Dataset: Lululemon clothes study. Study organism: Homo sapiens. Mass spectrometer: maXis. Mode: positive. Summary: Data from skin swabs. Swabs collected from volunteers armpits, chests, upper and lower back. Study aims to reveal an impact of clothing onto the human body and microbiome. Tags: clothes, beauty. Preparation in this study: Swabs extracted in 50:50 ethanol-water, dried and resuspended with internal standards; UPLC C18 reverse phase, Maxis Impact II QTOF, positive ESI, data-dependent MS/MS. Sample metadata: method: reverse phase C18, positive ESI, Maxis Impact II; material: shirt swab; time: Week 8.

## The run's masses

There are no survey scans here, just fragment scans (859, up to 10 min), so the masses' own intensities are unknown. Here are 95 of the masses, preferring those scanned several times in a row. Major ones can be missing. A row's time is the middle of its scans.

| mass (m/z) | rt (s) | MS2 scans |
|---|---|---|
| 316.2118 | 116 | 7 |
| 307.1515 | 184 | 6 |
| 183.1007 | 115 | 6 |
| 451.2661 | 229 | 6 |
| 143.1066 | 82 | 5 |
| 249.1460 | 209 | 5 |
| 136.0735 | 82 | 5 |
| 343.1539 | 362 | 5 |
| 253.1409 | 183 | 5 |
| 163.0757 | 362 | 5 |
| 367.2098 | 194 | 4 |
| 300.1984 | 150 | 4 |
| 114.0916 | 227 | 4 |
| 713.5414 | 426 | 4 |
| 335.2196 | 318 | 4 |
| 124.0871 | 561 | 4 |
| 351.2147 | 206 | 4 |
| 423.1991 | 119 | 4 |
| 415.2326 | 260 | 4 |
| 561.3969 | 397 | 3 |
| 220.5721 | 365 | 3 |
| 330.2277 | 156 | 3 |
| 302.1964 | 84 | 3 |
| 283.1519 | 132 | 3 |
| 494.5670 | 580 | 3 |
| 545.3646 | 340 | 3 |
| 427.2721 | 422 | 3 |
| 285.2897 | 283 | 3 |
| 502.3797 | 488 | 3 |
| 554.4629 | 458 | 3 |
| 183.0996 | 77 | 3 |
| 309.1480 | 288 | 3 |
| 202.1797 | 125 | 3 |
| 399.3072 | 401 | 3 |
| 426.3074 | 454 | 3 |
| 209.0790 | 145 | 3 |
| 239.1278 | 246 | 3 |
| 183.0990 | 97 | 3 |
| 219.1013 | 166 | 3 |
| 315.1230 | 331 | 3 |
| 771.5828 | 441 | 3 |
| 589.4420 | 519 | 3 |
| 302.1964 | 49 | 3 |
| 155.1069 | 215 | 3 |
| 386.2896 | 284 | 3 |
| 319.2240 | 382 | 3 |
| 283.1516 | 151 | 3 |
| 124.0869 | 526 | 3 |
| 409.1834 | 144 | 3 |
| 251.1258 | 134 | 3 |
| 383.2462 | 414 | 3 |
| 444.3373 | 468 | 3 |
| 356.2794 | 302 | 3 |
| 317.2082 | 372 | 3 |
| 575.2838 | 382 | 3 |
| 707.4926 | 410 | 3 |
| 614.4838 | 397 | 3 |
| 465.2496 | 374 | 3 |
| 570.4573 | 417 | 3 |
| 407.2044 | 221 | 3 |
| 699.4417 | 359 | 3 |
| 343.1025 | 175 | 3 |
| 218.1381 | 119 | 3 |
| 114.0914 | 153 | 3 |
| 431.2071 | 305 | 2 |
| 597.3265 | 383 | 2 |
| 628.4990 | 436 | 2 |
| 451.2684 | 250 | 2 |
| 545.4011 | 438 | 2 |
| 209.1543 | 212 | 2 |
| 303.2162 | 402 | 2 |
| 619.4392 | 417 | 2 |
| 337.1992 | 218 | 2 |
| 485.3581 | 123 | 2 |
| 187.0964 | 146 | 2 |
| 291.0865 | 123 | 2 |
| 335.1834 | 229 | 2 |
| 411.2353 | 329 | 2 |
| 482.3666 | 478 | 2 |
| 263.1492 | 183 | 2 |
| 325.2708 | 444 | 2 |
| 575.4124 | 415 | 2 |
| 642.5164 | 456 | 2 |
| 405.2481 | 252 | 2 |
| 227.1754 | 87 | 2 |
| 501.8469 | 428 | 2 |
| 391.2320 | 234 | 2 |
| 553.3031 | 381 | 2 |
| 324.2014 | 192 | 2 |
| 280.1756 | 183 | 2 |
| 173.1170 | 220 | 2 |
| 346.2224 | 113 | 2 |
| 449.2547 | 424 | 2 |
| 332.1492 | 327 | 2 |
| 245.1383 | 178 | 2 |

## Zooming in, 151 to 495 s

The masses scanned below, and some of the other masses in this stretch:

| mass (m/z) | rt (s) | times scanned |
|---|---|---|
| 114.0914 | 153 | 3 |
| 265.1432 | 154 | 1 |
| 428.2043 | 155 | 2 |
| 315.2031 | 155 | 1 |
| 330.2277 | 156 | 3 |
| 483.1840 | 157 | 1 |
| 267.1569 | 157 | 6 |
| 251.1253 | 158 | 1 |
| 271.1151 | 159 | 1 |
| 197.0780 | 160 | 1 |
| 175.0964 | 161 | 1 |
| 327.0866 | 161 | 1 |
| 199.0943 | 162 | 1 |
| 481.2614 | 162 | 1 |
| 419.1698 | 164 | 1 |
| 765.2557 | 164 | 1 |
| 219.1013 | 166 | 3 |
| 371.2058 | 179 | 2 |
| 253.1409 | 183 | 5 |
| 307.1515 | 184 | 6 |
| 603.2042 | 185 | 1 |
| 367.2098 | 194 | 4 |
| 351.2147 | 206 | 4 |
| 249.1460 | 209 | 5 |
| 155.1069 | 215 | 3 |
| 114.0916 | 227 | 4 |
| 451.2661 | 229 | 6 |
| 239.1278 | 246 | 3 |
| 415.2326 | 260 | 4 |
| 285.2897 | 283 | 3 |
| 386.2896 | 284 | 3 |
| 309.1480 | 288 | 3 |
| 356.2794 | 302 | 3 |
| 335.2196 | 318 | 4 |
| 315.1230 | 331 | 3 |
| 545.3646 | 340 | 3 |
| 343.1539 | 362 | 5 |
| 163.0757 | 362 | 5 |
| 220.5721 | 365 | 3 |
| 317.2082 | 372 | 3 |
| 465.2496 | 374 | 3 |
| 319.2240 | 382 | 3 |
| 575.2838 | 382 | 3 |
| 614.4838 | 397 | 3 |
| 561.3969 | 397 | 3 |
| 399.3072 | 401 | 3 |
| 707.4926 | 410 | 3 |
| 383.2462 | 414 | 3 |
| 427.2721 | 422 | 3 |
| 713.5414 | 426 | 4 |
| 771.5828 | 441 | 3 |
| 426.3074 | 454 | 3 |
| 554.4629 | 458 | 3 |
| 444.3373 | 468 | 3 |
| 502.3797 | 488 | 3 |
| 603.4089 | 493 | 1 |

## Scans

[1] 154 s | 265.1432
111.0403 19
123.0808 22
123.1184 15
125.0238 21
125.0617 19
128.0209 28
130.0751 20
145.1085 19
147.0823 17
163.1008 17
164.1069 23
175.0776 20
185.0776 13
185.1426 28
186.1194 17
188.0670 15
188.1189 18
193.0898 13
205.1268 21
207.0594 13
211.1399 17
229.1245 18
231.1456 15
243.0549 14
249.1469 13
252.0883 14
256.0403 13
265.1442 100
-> Tentative composition C15H21O4+. This scan alone may not settle the call. Some main peaks are unassigned, so the spectrum may be mixed.

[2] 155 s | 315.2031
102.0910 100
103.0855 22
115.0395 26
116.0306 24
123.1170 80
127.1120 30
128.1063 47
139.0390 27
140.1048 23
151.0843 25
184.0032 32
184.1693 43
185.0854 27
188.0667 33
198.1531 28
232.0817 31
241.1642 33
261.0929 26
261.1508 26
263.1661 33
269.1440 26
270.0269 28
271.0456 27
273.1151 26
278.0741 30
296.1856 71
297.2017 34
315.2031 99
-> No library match. Tentative formulas, best first: C14H27N4O4+, score 0.08. By mass alone: 103.0855 C4H11N2O+.

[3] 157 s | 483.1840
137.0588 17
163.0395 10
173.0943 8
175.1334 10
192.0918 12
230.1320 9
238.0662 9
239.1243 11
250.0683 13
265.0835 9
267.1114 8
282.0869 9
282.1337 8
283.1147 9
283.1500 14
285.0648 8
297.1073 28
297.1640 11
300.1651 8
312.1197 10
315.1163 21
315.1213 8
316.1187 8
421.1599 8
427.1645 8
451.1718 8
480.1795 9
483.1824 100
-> C21H32NaO11+; most likely C21H32O11 as [M+Na]+. No structure assigned. Another ion of the same compound would help confirm this.
Fragment ions:
  483.1824 C21H32NaO11+ (precursor)
  427.1645 C20H27O10+
  297.1640 C14H26NaO5+
  283.1500 C13H24NaO5+
  239.1243 C11H20NaO4+
  175.1334 C9H19O3+
  163.0395 C9H7O3+

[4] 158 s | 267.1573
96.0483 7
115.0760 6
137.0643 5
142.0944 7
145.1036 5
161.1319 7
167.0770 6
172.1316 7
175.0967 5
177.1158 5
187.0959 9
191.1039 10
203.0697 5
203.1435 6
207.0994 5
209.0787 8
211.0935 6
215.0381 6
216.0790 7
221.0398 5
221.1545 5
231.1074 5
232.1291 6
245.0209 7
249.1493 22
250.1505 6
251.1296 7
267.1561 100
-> Tentative composition C15H23O4+.

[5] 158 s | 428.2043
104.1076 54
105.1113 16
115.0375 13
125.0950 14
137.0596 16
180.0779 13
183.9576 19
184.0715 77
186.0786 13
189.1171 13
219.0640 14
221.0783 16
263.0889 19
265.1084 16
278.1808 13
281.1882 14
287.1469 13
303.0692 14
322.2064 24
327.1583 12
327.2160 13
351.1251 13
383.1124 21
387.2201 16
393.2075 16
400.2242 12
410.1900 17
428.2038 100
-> Tentatively the lipid LPC 9:1;O2 (C17H34NO9P, [M+H]+). This scan alone may not settle the call.
Fragment ions:
  428.2038 C17H35NO9P+ (precursor)
  410.1900 C17H33NO8P+ (loss of H2O)
  327.1583 C13H28O7P+
  287.1469 C14H23O6+
  281.1882 C13H30O4P+
  265.1084 C14H17O5+
  221.0783 C12H13O4+
  184.0715 C5H15NO4P+
  180.0779 C6H15NO3P+
  137.0596 C8H9O2+
  125.0950 C8H13O+
  115.0375 C5H7O3+
  104.1076 C5H14NO+

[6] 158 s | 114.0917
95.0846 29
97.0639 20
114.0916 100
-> Tentative composition C6H12NO+.

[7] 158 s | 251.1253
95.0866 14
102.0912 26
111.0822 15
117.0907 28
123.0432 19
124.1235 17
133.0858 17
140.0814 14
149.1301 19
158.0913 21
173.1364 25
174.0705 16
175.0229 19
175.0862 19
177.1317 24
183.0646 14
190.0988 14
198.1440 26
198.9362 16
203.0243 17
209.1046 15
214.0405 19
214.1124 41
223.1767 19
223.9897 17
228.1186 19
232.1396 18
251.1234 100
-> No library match. No confident formula. Precursor loses C5H8 to 183.0646. By mass alone: 111.0822 C7H11O+, 95.0866 C7H11+.

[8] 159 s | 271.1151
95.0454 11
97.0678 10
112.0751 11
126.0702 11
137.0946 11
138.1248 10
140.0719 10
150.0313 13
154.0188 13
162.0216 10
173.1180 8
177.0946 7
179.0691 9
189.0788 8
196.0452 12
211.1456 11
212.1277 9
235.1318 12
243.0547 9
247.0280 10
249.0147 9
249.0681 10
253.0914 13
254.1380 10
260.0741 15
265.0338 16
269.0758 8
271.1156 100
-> Tentative composition C11H20NaO6+. Another ion of the same compound would help confirm this. Some main peaks are unassigned, so the spectrum may be mixed.

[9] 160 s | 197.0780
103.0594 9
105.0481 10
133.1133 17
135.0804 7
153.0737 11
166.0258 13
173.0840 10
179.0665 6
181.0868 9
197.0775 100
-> The ion is C8H14NaO4+. Another ion of the same compound would help confirm this.

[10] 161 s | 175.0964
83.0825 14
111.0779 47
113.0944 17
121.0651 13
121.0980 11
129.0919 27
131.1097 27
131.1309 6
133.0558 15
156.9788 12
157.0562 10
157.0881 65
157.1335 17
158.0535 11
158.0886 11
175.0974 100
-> The ion is C8H15O4+. This scan alone may not settle the call.

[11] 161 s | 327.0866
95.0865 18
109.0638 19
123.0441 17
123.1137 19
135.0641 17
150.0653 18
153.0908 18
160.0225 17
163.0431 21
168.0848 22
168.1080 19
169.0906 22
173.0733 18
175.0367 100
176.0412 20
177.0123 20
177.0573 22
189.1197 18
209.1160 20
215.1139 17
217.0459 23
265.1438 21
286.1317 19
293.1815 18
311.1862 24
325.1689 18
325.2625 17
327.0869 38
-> Tentative composition C18H15O6+. This scan alone may not settle the call. Some main peaks are unassigned, so the spectrum may be mixed.

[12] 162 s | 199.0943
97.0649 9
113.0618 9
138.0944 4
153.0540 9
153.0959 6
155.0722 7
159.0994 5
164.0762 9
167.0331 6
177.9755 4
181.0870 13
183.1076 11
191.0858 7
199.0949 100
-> Tentative composition C9H12N4Na+. Another ion of the same compound would help confirm this.

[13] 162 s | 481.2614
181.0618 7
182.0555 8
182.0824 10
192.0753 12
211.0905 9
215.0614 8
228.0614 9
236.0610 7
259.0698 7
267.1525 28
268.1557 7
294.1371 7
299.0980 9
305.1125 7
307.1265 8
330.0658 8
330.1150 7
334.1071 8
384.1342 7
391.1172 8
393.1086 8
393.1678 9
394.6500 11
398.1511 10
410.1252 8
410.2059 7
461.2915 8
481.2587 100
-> Tentative composition C20H42NaO11+. Another ion of the same compound would help confirm this.

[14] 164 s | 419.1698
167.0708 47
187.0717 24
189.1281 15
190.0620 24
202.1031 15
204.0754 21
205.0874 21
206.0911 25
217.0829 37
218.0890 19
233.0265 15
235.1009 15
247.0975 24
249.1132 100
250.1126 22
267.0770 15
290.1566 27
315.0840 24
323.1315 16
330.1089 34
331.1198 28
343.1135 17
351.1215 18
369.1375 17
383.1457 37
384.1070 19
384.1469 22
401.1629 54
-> [M+H]+ of C22H26O8; probably syringaresinol, COc1cc(C2OCC3C(c4cc(OC)c(O)c(OC)c4)OCC23)cc(OC)c1O or a near isomer.
Fragment ions:
  401.1629 C22H25O7+ (loss of H2O)
  383.1457 C22H23O6+ (loss of 2 H2O)
  369.1375 C21H21O6+
  351.1215 C21H19O5+
  331.1198 C18H19O6+ (loss of C4H8O2)
  323.1315 C20H19O4+
  315.0840 C17H15O6+
  249.1132 C14H17O4+
  247.0975 C14H15O4+
  205.0874 C12H13O3+
  189.1281 C13H17O+
  167.0708 C9H11O3+
Possible structures for C22H26O8 [M+H]+ (probability):
  syringaresinol, COc1cc(C2OCC3C(c4cc(OC)c(O)c(OC)c4)OCC23)cc(OC)c1O 34%
  something else 66%

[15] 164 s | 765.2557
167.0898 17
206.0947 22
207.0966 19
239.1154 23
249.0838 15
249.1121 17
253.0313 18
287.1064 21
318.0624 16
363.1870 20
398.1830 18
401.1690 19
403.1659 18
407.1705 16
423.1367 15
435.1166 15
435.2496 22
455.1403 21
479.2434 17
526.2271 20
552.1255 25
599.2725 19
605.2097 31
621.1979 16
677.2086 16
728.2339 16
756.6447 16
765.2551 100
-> [M+Na]+ of C34H46O18; a weak lead is Eleutheroside E, COc1cc(C2OCC3C(c4cc(OC)c(OC5OC(CO)C(O)C(O)C5O)c(OC)c4)OCC23)cc(OC)c1OC1OC(CO)C(O)C(O)C1O or something close to it. This scan alone may not settle the call.
Fragment ions:
  765.2551 C34H46NaO18+ (precursor)
  435.1166 C17H23O13+
  239.1154 C9H19O7+
  167.0898 C6H15O5+
Possible structures for C34H46O18 [M+Na]+ (probability):
  Eleutheroside E, COc1cc(C2OCC3C(c4cc(OC)c(OC5OC(CO)C(O)C(O)C5O)c(OC)c4)OCC23)cc(OC)c1OC1OC(CO)C(O)C(O)C1O 25%
  something else 75%

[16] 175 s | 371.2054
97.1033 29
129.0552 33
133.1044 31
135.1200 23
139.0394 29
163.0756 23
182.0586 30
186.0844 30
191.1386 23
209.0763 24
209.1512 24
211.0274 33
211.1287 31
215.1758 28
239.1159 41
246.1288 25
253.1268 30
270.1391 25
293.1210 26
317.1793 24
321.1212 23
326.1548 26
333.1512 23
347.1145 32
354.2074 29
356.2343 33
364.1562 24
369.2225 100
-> Tentative composition C19H31O7+. This scan alone may not settle the call. Some main peaks are unassigned, so the spectrum may be mixed.

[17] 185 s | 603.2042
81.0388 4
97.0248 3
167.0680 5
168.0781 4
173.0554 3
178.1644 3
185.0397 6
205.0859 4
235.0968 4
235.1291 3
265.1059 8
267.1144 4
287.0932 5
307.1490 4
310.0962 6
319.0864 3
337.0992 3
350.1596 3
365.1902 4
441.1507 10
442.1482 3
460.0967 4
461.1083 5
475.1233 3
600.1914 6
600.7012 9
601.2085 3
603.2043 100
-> Tentative composition C28H36NaO13+.
Fragment ions:
  603.2043 C28H36NaO13+ (precursor)
  441.1507 C22H26NaO8+
  337.0992 C9H21O13+
  319.0864 C9H19O12+
  287.0932 C16H15O5+
  235.1291 C12H20NaO3+
  173.0554 C9H10NaO2+
  167.0680 C7H12NaO3+
  97.0248 C3H6NaO2+

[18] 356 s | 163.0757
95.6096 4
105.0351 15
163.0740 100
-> The ion is C10H11O2+. This scan alone may not settle the call.
Fragment ions:
  163.0740 C10H11O2+ (precursor)
  105.0351 C7H5O+ (loss of C3H6O)
Possible structures for C10H10O2 [M+H]+ (probability):
  Allyl benzoate, C=CCOC(=O)c1ccccc1 12%
  Benzoylacetone, CC(=O)CC(=O)c1ccccc1 8%
  something else 80%

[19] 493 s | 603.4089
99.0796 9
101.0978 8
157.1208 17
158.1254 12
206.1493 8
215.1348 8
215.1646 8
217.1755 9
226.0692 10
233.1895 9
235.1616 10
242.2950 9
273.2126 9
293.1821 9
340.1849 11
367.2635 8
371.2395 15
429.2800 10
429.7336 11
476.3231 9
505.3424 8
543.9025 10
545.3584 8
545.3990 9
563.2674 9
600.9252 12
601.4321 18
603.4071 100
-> The ion is C30H60NaO10+. Another ion of the same compound would help confirm this.

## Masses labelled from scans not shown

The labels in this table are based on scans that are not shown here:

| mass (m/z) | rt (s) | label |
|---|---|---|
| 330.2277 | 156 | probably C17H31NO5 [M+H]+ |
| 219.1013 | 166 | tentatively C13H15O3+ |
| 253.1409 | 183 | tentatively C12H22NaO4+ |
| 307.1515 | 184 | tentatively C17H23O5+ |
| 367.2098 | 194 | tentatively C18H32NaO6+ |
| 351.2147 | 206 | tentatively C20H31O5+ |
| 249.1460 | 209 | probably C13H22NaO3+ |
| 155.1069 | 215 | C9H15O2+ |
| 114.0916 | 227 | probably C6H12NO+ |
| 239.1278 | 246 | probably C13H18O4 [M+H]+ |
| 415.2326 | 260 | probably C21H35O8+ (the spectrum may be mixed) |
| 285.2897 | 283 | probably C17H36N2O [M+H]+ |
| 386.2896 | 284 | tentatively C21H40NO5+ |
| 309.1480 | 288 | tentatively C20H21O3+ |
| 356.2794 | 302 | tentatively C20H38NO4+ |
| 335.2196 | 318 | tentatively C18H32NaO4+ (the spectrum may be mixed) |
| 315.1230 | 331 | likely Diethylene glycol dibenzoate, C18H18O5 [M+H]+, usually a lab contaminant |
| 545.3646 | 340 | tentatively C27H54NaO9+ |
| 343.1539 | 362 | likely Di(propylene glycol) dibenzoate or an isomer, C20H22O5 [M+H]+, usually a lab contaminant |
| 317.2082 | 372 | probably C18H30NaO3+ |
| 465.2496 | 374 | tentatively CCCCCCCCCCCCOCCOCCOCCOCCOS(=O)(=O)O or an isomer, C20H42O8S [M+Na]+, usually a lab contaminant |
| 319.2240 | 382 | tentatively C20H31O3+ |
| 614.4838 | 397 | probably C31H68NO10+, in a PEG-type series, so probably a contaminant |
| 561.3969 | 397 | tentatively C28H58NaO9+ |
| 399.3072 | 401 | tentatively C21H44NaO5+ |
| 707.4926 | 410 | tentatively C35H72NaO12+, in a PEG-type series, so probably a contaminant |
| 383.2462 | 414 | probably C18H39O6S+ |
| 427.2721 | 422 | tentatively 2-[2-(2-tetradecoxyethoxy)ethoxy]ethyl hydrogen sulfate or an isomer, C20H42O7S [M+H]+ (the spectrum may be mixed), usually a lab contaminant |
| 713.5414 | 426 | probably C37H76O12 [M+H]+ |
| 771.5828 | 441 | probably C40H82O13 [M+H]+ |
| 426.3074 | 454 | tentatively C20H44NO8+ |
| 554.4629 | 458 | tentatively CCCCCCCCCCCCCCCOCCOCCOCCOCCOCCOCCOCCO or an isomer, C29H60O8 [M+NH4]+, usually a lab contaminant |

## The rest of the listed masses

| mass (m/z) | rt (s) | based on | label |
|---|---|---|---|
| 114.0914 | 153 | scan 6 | tentatively C6H12NO+ |
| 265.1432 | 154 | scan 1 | tentatively C15H21O4+ (the spectrum may be mixed) |
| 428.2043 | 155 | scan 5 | tentatively LPC 9:1;O2, C17H34NO9P [M+H]+ |
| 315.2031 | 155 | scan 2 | not assigned |
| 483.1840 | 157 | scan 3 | probably C21H32O11 [M+Na]+ |
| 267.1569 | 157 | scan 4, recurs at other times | tentatively C15H23O4+ (perhaps background, or a peak's tail) |
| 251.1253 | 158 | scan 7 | not assigned |
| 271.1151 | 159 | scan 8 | tentatively C11H20NaO6+ (the spectrum may be mixed) |
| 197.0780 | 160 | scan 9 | probably C8H14NaO4+ |
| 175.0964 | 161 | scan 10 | probably C8H15O4+ |
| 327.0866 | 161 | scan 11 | tentatively C18H15O6+ (the spectrum may be mixed) |
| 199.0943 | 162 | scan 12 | tentatively C9H12N4Na+ |
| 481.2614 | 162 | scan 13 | tentatively C20H42NaO11+ |
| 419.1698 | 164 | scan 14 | likely syringaresinol or an isomer, C22H26O8 [M+H]+ |
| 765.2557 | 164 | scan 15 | tentatively Eleutheroside E or an isomer, C34H46O18 [M+Na]+ |
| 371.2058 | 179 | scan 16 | tentatively C19H31O7+ (the spectrum may be mixed) |
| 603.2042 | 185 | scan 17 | tentatively C28H36NaO13+ |
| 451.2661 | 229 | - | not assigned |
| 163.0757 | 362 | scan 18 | probably C10H11O2+ |
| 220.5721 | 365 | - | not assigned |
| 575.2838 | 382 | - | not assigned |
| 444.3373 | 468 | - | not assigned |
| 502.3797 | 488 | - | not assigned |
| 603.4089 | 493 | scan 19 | probably C30H60NaO10+ |